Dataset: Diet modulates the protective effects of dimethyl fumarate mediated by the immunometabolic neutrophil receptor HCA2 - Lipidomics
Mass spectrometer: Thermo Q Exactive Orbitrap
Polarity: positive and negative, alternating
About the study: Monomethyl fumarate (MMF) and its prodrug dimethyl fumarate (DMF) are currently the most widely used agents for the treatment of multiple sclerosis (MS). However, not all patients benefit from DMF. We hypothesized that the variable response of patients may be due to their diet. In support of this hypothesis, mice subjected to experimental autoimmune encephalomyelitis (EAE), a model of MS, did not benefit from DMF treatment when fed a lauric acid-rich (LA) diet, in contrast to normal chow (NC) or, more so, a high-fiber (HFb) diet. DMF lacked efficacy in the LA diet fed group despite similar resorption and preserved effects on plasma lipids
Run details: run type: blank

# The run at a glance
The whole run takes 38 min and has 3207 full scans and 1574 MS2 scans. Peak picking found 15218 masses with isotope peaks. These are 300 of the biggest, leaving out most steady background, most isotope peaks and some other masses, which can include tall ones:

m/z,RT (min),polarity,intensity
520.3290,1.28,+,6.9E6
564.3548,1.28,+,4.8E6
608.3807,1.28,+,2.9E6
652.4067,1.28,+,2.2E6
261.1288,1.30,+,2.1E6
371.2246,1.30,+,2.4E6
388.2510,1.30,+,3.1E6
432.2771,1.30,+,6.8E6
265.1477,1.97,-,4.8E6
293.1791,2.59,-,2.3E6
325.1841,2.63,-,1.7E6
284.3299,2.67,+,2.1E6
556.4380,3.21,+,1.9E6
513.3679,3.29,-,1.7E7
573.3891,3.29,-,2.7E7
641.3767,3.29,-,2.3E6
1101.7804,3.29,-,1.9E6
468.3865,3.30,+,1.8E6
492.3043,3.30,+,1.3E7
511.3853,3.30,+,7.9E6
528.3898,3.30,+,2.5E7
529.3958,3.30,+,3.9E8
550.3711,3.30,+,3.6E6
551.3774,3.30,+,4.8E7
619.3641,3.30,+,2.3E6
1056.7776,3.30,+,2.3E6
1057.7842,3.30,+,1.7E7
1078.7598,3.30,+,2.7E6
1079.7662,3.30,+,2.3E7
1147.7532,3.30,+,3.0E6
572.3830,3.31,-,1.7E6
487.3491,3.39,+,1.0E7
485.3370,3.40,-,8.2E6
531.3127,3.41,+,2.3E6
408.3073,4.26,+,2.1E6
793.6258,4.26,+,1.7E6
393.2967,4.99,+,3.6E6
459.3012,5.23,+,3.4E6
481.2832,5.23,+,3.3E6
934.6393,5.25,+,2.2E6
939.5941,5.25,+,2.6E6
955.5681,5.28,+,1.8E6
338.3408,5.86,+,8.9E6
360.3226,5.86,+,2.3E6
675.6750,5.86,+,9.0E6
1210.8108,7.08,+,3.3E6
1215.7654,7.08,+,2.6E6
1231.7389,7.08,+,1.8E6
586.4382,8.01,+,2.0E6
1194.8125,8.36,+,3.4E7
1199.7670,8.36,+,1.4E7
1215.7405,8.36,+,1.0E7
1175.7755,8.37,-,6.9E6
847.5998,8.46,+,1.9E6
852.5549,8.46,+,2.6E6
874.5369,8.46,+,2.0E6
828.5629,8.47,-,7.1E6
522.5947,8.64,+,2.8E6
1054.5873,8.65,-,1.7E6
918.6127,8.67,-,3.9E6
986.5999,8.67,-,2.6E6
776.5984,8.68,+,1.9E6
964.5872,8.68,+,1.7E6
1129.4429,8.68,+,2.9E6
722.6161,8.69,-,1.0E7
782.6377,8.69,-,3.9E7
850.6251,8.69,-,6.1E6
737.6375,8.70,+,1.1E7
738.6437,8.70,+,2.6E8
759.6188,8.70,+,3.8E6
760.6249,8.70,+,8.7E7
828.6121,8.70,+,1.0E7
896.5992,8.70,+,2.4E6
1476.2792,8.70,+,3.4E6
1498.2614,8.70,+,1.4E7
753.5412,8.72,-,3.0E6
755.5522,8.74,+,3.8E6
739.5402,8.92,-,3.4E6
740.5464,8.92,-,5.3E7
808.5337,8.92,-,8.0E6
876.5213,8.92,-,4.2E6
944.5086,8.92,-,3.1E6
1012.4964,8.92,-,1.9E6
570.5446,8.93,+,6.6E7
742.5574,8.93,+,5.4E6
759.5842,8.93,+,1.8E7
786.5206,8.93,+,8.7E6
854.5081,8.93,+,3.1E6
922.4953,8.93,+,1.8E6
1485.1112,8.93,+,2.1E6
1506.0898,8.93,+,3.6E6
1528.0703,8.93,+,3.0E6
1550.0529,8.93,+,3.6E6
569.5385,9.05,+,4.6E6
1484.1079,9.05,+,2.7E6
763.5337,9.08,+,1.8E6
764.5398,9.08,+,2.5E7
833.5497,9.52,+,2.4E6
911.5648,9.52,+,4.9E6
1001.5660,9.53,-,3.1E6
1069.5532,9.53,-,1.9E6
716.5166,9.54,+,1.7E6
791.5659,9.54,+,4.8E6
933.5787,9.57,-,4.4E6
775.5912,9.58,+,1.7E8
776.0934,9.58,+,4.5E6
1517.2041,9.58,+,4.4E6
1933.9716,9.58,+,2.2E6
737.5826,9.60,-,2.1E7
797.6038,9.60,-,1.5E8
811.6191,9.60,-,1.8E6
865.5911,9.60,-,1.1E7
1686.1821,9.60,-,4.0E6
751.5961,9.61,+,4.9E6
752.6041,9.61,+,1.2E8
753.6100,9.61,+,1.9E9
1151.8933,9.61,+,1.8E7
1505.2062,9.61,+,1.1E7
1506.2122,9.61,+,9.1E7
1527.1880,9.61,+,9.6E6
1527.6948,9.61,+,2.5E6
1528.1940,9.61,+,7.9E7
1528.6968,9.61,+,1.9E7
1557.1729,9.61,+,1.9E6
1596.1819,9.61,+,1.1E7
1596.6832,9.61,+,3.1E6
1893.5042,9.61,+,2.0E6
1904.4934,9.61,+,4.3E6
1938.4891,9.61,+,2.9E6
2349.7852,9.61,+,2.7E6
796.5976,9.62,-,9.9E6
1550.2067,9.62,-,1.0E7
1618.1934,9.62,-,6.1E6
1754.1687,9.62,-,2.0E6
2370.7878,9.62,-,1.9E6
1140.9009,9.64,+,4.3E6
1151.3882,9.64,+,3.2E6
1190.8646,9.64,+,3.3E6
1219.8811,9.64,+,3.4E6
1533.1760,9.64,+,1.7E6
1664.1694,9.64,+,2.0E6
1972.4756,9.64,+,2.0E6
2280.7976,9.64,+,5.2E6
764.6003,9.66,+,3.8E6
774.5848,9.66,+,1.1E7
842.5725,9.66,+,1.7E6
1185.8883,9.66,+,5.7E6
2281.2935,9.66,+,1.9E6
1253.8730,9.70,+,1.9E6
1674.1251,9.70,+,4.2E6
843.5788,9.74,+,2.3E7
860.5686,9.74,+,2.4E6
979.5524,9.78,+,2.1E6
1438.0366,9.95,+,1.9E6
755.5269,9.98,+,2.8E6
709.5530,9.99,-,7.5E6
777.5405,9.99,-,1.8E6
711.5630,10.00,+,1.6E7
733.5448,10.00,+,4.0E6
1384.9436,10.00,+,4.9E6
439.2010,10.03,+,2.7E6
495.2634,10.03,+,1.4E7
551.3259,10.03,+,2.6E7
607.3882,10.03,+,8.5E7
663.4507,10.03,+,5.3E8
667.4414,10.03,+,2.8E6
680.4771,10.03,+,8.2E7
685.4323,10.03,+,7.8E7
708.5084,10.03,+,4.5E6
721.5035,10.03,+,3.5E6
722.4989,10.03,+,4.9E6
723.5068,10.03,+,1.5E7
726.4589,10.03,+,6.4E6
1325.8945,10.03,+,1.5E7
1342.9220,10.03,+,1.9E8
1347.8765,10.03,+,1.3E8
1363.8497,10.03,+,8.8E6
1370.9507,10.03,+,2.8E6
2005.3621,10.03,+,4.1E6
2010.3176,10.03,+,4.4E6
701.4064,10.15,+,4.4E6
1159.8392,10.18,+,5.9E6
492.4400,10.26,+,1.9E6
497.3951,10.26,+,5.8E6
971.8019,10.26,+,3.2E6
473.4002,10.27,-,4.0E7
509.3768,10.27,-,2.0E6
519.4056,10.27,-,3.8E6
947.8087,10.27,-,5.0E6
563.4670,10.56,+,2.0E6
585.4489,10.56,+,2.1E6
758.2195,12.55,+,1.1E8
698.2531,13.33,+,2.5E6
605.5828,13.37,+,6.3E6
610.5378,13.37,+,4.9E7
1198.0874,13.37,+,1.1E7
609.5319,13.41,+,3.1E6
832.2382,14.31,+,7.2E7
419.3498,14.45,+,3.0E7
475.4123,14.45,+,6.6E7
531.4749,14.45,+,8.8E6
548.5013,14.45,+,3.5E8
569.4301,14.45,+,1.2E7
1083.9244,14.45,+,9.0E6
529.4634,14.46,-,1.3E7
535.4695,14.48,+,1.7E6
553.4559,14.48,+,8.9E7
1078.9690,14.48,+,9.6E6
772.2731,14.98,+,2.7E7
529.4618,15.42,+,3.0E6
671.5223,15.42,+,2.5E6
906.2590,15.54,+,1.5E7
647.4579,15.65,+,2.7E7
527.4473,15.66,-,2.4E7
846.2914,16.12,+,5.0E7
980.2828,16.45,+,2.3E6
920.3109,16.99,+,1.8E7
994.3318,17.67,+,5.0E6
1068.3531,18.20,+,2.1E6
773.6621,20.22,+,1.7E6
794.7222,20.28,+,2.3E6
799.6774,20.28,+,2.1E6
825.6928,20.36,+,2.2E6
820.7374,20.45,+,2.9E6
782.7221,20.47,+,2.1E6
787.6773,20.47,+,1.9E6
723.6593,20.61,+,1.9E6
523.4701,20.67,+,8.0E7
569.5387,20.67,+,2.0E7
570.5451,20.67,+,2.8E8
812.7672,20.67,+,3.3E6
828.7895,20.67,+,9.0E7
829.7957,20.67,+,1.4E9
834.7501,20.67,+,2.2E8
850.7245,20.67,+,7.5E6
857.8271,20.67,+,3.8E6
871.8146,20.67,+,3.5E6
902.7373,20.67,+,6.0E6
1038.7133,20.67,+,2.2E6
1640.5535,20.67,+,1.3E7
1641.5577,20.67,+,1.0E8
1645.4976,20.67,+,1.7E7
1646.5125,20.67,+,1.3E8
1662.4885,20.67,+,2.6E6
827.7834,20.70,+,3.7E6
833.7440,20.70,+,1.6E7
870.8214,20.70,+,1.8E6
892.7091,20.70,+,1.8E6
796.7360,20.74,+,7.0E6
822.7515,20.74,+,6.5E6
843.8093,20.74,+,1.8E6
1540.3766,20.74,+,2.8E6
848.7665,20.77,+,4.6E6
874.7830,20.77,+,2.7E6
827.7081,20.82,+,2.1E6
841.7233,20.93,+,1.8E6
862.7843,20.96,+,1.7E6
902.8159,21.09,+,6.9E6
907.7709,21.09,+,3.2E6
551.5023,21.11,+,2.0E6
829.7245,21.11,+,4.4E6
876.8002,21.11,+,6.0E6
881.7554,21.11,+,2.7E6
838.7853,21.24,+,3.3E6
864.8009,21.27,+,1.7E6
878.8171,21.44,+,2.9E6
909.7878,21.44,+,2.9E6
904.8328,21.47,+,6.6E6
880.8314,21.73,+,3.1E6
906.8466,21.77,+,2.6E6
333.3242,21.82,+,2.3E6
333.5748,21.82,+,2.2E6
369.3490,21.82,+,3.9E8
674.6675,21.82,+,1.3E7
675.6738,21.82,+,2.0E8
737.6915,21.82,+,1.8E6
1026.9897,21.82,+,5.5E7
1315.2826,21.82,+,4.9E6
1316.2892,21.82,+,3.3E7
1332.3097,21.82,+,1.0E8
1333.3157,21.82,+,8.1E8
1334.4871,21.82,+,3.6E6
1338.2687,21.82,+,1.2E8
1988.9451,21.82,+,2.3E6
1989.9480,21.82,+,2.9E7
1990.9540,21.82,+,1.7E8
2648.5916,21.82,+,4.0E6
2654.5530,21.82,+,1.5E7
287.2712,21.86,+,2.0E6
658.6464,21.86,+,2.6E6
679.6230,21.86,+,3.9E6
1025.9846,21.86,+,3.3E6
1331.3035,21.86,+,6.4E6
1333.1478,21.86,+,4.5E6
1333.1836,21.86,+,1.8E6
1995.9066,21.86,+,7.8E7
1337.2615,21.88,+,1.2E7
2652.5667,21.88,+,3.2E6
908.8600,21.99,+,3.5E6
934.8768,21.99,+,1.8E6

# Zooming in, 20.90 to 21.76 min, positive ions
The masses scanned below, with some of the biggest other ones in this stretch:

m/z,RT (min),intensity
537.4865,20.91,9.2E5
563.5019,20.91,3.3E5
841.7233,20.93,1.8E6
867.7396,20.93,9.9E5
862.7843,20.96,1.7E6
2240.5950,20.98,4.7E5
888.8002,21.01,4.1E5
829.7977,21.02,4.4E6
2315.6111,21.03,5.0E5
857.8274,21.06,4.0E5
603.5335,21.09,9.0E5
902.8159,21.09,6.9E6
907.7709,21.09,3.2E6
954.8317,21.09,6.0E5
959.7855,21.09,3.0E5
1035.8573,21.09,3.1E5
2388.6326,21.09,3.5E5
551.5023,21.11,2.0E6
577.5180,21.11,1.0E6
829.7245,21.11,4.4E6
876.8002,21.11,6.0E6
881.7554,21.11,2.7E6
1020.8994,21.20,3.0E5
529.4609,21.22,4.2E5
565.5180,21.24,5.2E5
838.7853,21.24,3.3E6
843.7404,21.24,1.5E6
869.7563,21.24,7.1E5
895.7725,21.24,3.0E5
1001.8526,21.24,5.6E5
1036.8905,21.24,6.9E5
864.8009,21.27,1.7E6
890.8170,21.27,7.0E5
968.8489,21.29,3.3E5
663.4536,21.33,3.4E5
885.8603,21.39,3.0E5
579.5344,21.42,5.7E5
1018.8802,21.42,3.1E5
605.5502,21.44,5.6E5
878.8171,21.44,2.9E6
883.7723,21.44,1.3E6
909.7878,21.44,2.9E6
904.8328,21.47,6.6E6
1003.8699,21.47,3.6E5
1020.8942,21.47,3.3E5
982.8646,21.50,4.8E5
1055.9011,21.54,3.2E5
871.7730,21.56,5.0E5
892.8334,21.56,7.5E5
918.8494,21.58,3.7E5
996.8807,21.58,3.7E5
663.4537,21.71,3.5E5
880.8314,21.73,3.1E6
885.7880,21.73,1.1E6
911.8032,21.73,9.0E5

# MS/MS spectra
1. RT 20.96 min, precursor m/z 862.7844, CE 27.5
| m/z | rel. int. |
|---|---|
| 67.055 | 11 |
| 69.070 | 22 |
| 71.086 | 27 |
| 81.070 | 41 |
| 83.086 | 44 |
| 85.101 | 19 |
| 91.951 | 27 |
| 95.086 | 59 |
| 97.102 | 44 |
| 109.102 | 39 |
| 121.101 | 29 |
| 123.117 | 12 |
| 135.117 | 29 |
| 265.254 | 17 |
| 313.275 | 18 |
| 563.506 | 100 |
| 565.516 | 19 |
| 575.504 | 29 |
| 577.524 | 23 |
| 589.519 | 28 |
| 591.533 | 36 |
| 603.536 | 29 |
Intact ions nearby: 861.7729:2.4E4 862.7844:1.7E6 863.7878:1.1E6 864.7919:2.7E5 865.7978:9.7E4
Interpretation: triacylglycerol; TG 51:2; C54H100O6; [M+NH4]+.
Fragment ions:
67.055 C5H7+
69.070 C5H9+
71.086 C5H11+
81.070 C6H9+
83.086 C6H11+
85.101 C6H13+
95.086 C7H11+
97.102 C7H13+
109.102 C8H13+
121.101 C9H13+
123.117 C9H15+
135.117 C10H15+
265.254 C18H33O+
313.275 C19H37O3+
563.506 C36H67O4+
565.516 C36H69O4+
575.504 C37H67O4+
577.524 C37H69O4+
589.519 C38H69O4+
591.533 C38H71O4+
603.536 C39H71O4+

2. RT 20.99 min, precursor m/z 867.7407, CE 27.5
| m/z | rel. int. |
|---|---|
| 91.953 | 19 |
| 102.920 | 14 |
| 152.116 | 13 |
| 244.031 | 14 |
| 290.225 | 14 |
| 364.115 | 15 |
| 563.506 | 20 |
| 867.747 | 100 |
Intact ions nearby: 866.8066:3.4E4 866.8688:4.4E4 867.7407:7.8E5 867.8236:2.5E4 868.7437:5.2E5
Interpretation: Appears at about the same time as scan 1, and together they fit one molecule, C54H100O6, as [M+NH4]+ there and [M+Na]+ here. So this ion is probably C54H100NaO6+.

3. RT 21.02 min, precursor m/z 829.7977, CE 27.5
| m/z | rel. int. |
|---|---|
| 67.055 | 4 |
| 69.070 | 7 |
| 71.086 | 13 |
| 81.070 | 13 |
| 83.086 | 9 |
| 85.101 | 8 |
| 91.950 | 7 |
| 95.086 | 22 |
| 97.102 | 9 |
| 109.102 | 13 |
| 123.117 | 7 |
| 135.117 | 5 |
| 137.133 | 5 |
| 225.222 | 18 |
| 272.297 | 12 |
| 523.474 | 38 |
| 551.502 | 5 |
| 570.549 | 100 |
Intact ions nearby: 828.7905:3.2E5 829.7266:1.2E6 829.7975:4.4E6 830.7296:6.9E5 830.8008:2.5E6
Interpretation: Unassigned.

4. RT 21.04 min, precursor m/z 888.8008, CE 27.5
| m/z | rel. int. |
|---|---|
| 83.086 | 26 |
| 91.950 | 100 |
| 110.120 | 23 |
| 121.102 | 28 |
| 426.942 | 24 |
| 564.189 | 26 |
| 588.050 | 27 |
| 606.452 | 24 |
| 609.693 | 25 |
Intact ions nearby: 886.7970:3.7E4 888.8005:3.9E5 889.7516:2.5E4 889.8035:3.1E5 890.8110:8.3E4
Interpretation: Best ion formula, uncertain: C56H106NO6+. Much of the strong signal is not assigned to this ion.

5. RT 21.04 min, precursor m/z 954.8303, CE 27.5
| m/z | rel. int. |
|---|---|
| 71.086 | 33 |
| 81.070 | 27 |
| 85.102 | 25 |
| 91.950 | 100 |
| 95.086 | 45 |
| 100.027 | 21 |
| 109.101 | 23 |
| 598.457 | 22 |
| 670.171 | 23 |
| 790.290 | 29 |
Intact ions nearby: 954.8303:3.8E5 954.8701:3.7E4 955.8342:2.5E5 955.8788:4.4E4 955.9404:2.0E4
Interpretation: Unknown.

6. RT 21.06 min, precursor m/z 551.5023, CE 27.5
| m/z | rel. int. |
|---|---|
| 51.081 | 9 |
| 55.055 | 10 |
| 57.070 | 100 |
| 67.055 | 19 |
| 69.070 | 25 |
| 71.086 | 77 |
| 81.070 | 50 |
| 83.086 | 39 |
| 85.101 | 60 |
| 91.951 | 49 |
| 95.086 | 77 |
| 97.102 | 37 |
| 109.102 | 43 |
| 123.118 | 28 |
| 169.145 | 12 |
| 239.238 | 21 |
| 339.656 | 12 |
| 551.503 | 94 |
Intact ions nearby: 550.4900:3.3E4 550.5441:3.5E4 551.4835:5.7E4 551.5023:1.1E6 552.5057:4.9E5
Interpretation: Best ion formula, uncertain: C35H67O4+.
Fragment ions:
55.055 C4H7+
57.070 C4H9+
67.055 C5H7+
69.070 C5H9+
71.086 C5H11+
81.070 C6H9+
83.086 C6H11+
85.101 C6H13+
95.086 C7H11+
97.102 C7H13+
109.102 C8H13+
123.118 C9H15+
239.238 C16H31O+
551.503 precursor

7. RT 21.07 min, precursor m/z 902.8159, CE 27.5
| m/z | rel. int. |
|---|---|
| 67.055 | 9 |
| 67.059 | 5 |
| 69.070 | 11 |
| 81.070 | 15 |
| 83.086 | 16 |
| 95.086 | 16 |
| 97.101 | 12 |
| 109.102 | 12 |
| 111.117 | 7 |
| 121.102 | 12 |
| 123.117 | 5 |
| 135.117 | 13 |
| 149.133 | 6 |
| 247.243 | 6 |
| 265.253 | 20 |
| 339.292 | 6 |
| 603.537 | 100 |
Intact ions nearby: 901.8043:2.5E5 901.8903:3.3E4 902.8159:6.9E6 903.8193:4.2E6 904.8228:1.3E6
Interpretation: triacylglycerol; TG 54:3; C57H104O6; [M+NH4]+.
Fragment ions:
67.055 C5H7+
69.070 C5H9+
81.070 C6H9+
83.086 C6H11+
95.086 C7H11+
97.101 C7H13+
109.102 C8H13+
111.117 C8H15+
121.102 C9H13+
123.117 C9H15+
135.117 C10H15+
149.133 C11H17+
247.243 C18H31+
265.253 C18H33O+
339.292 C21H39O3+
603.537 C39H71O4+

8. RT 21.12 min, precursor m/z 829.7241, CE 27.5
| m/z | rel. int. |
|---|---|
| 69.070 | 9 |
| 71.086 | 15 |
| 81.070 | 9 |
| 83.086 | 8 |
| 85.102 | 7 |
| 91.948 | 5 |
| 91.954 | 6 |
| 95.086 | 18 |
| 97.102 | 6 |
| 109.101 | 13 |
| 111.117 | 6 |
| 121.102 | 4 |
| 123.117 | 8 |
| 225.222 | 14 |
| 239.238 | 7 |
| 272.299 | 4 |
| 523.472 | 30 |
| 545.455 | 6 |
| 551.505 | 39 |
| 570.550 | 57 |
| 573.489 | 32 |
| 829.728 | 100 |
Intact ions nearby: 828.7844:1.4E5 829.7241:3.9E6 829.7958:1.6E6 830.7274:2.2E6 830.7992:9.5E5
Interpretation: Best ion formula, uncertain: C51H98NaO6+. (p = 0.85). Likely class: Glycerolipids.
Fragment ions:
69.070 C5H9+
71.086 C5H11+
81.070 C6H9+
83.086 C6H11+
85.102 C6H13+
95.086 C7H11+
97.102 C7H13+
109.101 C8H13+
111.117 C8H15+
121.102 C9H13+
123.117 C9H15+
225.222 C15H29O+
239.238 C16H31O+
545.455 C33H62NaO4+
573.489 C35H66NaO4+
829.728 precursor

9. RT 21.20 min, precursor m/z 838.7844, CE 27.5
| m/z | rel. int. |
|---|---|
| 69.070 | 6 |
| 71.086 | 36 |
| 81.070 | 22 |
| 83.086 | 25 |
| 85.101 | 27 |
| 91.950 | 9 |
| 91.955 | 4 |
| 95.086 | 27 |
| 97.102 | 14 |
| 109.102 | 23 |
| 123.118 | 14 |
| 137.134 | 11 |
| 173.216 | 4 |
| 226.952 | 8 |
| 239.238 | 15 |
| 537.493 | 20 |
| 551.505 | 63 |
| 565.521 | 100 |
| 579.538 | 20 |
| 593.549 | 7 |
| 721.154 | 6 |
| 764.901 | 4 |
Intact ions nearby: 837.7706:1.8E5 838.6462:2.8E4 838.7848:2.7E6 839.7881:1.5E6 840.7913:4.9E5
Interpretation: Level 3: TG 49:0 | C52H100O6 | [M+NH4]+.
Fragment ions:
69.070 C5H9+
71.086 C5H11+
81.070 C6H9+
83.086 C6H11+
85.101 C6H13+
95.086 C7H11+
97.102 C7H13+
109.102 C8H13+
123.118 C9H15+
137.134 C10H17+
239.238 C16H31O+
537.493 C34H65O4+
551.505 C35H67O4+
565.521 C36H69O4+
579.538 C37H71O4+
593.549 C38H73O4+

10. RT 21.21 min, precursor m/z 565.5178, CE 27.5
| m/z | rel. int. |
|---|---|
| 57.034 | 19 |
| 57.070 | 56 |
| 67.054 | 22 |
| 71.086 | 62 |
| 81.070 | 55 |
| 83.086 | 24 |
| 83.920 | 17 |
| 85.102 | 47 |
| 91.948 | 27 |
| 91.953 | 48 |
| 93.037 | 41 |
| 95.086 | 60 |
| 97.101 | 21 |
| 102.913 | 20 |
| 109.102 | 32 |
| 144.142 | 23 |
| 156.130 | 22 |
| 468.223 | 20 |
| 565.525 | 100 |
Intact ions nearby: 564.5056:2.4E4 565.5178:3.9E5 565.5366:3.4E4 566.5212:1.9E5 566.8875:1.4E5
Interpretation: Best ion formula, uncertain: C36H69O4+.
Fragment ions:
57.034 C3H5O+
57.070 C4H9+
67.054 C5H7+
71.086 C5H11+
81.070 C6H9+
83.086 C6H11+
85.102 C6H13+
95.086 C7H11+
97.101 C7H13+
109.102 C8H13+
565.525 precursor

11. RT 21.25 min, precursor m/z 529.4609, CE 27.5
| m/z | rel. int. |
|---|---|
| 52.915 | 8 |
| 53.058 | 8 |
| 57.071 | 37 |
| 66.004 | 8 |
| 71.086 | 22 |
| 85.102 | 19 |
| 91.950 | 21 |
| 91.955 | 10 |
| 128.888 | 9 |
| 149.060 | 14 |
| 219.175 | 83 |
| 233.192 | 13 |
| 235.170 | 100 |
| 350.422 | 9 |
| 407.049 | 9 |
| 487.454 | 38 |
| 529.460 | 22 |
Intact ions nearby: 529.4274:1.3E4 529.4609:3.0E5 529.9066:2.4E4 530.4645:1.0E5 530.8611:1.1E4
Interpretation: Neutral losses: C2H2O to 487.454. Tentative formulas, best first: C35H61O3+, score 0.75. Top candidate: [M+H]+ of C35H60O3. Under C35H61O3+: fragments: 487.454 C33H59O2+, 235.170 C15H23O2+, 233.192 C16H25O+, 219.175 C15H23O+, 149.060 C9H9O2+, 85.102 C6H13+, 71.086 C5H11+, 57.071 C4H9+.

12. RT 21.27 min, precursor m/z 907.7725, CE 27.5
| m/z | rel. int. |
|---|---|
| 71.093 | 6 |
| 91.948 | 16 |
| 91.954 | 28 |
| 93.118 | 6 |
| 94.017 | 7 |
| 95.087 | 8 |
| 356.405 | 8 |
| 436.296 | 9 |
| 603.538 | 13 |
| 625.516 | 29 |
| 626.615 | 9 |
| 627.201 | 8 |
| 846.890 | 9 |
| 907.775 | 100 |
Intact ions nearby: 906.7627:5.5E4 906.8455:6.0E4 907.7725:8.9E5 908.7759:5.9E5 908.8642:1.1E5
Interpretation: This mass peaks at the same time as that of scan 7, and together they fit one molecule, C57H104O6, as [M+NH4]+ there and [M+Na]+ here. So this ion is probably C57H104NaO6+.

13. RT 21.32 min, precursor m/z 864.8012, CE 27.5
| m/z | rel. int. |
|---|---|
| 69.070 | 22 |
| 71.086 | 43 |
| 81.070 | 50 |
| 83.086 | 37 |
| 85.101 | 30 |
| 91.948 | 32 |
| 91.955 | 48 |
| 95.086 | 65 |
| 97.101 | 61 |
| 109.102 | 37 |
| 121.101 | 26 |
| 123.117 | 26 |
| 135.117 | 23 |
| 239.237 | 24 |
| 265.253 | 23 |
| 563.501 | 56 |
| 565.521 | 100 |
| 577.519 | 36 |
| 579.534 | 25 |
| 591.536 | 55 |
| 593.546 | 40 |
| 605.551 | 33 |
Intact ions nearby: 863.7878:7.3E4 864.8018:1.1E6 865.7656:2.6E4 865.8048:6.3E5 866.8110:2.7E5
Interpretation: Level 3: TG 51:1 | C54H102O6 | [M+NH4]+.
Fragment ions:
69.070 C5H9+
71.086 C5H11+
81.070 C6H9+
83.086 C6H11+
85.101 C6H13+
95.086 C7H11+
97.101 C7H13+
109.102 C8H13+
121.101 C9H13+
123.117 C9H15+
135.117 C10H15+
239.237 C16H31O+
265.253 C18H33O+
563.501 C36H67O4+
565.521 C36H69O4+
577.519 C37H69O4+
579.534 C37H71O4+
591.536 C38H71O4+
593.546 C38H73O4+
605.551 C39H73O4+

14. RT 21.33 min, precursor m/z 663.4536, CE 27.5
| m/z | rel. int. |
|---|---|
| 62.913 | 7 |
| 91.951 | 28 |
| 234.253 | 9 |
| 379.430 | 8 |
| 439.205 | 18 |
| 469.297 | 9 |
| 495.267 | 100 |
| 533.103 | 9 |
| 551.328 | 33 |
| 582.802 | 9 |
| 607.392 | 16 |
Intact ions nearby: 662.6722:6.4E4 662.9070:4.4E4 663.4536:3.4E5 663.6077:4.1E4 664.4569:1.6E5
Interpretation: [M+H]+ of C42H63O4P, probably Tris(2,4-di-tert-butylphenyl)phosphate, CC(C)(C)c1ccc(OP(=O)(Oc2ccc(C(C)(C)C)cc2C(C)(C)C)Oc2ccc(C(C)(C)C)cc2C(C)(C)C)c(C(C)(C)C)c1. (p = 0.74).
Structure candidates for C42H63O4P [M+H]+, most likely first:
Tris(2,4-di-tert-butylphenyl)phosphate, CC(C)(C)c1ccc(OP(=O)(Oc2ccc(C(C)(C)C)cc2C(C)(C)C)Oc2ccc(C(C)(C)C)cc2C(C)(C)C)c(C(C)(C)C)c1 (0.74)
tris(3,5-ditert-butylphenyl) phosphate, CC(C)(C)c1cc(OP(=O)(Oc2cc(C(C)(C)C)cc(C(C)(C)C)c2)Oc2cc(C(C)(C)C)cc(C(C)(C)C)c2)cc(C(C)(C)C)c1 (0.04)
none of these (0.22)
Fragment ions:
379.430 C27H55+
439.205 C26H32O4P+
495.267 C30H40O4P+
551.328 C34H48O4P+
607.392 C38H56O4P+

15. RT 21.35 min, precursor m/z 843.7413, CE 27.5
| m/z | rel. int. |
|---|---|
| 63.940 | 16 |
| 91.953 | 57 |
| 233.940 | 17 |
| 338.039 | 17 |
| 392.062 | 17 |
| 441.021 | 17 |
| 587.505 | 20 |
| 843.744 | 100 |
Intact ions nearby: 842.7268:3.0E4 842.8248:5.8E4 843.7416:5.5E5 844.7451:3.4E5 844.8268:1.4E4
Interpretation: Appears at about the same time as scan 9, and the two masses fit one molecule, C52H100O6, as [M+NH4]+ there and [M+Na]+ here. So this ion is probably C52H100NaO6+.

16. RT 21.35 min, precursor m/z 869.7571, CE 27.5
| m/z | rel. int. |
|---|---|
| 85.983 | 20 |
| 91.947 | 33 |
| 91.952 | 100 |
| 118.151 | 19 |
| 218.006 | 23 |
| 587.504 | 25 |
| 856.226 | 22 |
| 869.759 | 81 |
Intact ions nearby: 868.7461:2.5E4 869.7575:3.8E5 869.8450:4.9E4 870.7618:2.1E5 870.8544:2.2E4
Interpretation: Appears at about the same time as scan 13, and together they fit one molecule, C54H102O6, as [M+NH4]+ there and [M+Na]+ here. So this ion is probably C54H102NaO6+.

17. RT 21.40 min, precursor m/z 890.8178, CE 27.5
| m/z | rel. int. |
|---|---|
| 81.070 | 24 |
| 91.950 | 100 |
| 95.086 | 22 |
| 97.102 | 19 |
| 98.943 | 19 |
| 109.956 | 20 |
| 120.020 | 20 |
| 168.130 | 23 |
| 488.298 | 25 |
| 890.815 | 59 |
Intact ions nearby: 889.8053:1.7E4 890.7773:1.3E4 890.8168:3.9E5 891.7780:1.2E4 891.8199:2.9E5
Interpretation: Ion formula C56H108NO6+; adduct and structure open. A better scan would help confirm this.

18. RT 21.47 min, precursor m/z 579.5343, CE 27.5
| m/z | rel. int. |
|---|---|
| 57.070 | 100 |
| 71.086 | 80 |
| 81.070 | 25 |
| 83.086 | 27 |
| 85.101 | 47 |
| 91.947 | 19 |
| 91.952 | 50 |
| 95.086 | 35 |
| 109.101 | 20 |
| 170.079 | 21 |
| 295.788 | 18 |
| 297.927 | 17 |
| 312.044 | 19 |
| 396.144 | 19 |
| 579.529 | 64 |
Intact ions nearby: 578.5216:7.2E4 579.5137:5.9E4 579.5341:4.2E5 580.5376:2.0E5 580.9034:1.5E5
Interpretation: Unassigned.

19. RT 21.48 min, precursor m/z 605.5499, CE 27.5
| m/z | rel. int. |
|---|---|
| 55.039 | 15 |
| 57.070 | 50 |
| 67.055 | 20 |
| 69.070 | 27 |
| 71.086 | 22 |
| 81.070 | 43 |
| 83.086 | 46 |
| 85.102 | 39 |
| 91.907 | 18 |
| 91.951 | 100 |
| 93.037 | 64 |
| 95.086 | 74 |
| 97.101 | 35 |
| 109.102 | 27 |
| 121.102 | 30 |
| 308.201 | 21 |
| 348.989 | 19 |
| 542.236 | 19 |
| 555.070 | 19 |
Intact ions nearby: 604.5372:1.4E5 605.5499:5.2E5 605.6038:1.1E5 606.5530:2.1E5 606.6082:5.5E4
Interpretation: Not annotated.

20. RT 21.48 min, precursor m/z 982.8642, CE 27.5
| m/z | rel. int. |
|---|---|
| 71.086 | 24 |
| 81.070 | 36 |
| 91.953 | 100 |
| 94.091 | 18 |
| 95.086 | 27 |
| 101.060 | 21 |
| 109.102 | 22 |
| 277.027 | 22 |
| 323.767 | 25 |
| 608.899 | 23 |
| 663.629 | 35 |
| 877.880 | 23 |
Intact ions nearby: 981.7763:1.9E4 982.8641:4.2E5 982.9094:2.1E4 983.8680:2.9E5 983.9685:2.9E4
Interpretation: Best ion formula, uncertain: C63H114NO6+. The selected precursor is its M+2 isotope peak. (p = 0.68)

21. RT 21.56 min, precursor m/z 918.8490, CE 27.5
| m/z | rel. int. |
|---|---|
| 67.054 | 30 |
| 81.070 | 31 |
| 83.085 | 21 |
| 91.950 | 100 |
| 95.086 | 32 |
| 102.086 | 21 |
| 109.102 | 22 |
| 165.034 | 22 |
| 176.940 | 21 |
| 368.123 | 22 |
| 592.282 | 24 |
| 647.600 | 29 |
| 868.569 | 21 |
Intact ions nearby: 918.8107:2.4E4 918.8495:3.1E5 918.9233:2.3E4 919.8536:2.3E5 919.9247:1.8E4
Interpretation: Best ion formula, uncertain: C58H112NO6+.

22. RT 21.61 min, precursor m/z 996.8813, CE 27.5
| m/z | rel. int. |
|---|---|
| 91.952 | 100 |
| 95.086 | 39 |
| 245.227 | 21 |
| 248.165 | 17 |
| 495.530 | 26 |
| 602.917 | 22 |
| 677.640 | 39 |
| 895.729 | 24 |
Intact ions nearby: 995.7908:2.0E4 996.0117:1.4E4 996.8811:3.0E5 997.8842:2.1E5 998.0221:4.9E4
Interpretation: Best ion formula, uncertain: C64H118NO6+. A better scan would help confirm this. Much of the strong signal is not assigned to this ion.

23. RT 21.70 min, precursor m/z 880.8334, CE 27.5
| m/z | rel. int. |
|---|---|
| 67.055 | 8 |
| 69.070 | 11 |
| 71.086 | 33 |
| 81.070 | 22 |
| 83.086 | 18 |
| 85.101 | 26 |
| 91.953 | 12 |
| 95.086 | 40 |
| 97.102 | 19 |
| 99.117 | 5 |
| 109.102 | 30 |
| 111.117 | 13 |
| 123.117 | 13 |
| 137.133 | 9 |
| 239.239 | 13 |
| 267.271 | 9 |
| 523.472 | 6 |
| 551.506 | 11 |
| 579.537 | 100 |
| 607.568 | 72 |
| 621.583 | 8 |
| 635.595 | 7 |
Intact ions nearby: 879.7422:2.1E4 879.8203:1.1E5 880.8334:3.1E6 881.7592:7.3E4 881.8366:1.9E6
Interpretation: Level 3: TG 52:0 | C55H106O6 | [M+NH4]+.
Fragment ions:
67.055 C5H7+
69.070 C5H9+
71.086 C5H11+
81.070 C6H9+
83.086 C6H11+
85.101 C6H13+
95.086 C7H11+
97.102 C7H13+
99.117 C7H15+
109.102 C8H13+
111.117 C8H15+
123.117 C9H15+
137.133 C10H17+
239.239 C16H31O+
267.271 C18H35O+
523.472 C33H63O4+
551.506 C35H67O4+
579.537 C37H71O4+
607.568 C39H75O4+
621.583 C40H77O4+
635.595 C41H79O4+

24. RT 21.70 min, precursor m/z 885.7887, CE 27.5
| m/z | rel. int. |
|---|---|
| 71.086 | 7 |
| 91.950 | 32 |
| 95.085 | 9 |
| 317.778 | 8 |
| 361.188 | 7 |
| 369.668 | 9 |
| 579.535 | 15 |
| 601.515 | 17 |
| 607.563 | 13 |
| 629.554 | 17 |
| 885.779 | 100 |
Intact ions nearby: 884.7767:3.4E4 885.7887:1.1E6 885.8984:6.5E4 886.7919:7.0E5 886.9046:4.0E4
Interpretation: Elutes with scan 23, and the two masses fit one molecule, C55H106O6, as [M+NH4]+ there and [M+Na]+ here. So this ion is probably C55H106NaO6+.
Fragment ions:
71.086 C5H11+
601.515 C37H70NaO4+
629.554 C39H74NaO4+

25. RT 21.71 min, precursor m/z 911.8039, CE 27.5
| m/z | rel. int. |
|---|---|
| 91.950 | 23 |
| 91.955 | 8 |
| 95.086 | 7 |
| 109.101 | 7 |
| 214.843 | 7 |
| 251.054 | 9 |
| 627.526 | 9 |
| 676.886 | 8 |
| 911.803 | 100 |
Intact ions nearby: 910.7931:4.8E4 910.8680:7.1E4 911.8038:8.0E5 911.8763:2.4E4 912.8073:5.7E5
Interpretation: Best ion formula, uncertain: C59H107O6+. A better scan would help confirm this.

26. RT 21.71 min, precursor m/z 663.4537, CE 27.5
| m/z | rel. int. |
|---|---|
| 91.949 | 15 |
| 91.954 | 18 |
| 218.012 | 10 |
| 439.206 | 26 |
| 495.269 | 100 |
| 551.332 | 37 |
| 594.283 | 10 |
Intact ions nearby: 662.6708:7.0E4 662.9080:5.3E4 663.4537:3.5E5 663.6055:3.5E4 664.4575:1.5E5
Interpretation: [M+H]+ of C42H63O4P, probably Tris(2,4-di-tert-butylphenyl)phosphate, CC(C)(C)c1ccc(OP(=O)(Oc2ccc(C(C)(C)C)cc2C(C)(C)C)Oc2ccc(C(C)(C)C)cc2C(C)(C)C)c(C(C)(C)C)c1. (p = 0.75).
Structure candidates for C42H63O4P [M+H]+, most likely first:
Tris(2,4-di-tert-butylphenyl)phosphate, CC(C)(C)c1ccc(OP(=O)(Oc2ccc(C(C)(C)C)cc2C(C)(C)C)Oc2ccc(C(C)(C)C)cc2C(C)(C)C)c(C(C)(C)C)c1 (0.75)
tris(3,5-ditert-butylphenyl) phosphate, CC(C)(C)c1cc(OP(=O)(Oc2cc(C(C)(C)C)cc(C(C)(C)C)c2)Oc2cc(C(C)(C)C)cc(C(C)(C)C)c2)cc(C(C)(C)C)c1 (0.04)
none of these (0.21)
Fragment ions:
439.206 C26H32O4P+
495.269 C30H40O4P+
551.332 C34H48O4P+

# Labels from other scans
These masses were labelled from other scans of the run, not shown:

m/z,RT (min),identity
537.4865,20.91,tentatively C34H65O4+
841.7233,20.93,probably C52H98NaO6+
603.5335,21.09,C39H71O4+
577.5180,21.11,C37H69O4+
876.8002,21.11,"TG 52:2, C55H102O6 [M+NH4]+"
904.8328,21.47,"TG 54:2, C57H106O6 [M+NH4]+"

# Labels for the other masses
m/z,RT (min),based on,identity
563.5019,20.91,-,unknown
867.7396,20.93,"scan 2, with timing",probably [M+Na]+ of the molecule that gives 862.7843 (TG 51:2)
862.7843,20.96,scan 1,"TG 51:2, C54H100O6 [M+NH4]+"
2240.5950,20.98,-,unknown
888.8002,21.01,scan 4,tentatively C56H106NO6+ (the spectrum may be mixed)
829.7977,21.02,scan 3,unknown
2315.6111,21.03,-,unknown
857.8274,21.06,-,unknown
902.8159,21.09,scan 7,"TG 54:3, C57H104O6 [M+NH4]+"
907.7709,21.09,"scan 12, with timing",probably [M+Na]+ of the molecule that gives 902.8159 (TG 54:3)
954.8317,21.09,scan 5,unknown
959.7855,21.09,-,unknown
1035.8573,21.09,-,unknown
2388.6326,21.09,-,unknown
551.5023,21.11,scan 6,tentatively C35H67O4+
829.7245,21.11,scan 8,tentatively C51H98NaO6+
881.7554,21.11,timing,probably [M+Na]+ of the molecule that gives 876.8002 (TG 52:2)
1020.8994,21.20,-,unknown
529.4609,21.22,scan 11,unknown
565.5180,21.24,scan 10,tentatively C36H69O4+
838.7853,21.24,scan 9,"TG 49:0, C52H100O6 [M+NH4]+"
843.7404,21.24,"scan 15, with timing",probably [M+Na]+ of the molecule that gives 838.7853 (TG 49:0)
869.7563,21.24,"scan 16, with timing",probably [M+Na]+ of the molecule that gives 864.8009 (TG 51:1)
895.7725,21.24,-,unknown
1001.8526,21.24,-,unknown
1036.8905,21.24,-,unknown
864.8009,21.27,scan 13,"TG 51:1, C54H102O6 [M+NH4]+"
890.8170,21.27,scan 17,probably C56H108NO6+
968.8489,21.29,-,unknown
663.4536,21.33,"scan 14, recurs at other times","likely Tris(2,4-di-tert-butylphenyl)phosphate, C42H63O4P [M+H]+, usually a lab contaminant (perhaps background, or a peak's tail)"
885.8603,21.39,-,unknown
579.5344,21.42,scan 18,unknown
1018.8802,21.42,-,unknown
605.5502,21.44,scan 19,unknown
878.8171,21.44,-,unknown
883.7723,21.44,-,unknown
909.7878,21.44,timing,probably [M+Na]+ of the molecule that gives 904.8328 (TG 54:2)
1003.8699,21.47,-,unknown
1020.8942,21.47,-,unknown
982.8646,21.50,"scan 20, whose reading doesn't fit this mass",unknown
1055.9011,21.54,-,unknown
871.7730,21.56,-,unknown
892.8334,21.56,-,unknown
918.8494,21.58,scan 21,tentatively C58H112NO6+
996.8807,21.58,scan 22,tentatively C64H118NO6+ (the spectrum may be mixed)
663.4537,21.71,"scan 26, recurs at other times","likely Tris(2,4-di-tert-butylphenyl)phosphate, C42H63O4P [M+H]+, usually a lab contaminant (perhaps background, or a peak's tail)"
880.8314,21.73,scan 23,"TG 52:0, C55H106O6 [M+NH4]+"
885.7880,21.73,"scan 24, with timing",probably [M+Na]+ of the molecule that gives 880.8314 (TG 52:0)
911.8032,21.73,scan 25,tentatively C59H107O6+

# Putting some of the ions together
- At 20.96 min, 2 masses probably come from one molecule, TG 51:2 (C54H100O6): 862.7843 [M+NH4]+ and 867.7396 [M+Na]+.
- At 21.09 min, 2 masses probably come from one molecule, TG 54:3 (C57H104O6): 902.8159 [M+NH4]+ and 907.7709 [M+Na]+.
- At 21.11 min, 2 masses probably come from one molecule, TG 52:2 (C55H102O6): 876.8002 [M+NH4]+ and 881.7554 [M+Na]+.
- At 21.24 min, 2 masses probably come from one molecule, TG 49:0 (C52H100O6): 838.7853 [M+NH4]+ and 843.7404 [M+Na]+.
- At 21.27 min, 2 masses probably come from one molecule, TG 51:1 (C54H102O6): 864.8009 [M+NH4]+ and 869.7563 [M+Na]+.
- At 21.47 min, 2 masses probably come from one molecule, TG 54:2 (C57H106O6): 904.8328 [M+NH4]+ and 909.7878 [M+Na]+.
- At 21.73 min, 2 masses probably come from one molecule, TG 52:0 (C55H106O6): 880.8314 [M+NH4]+ and 885.7880 [M+Na]+.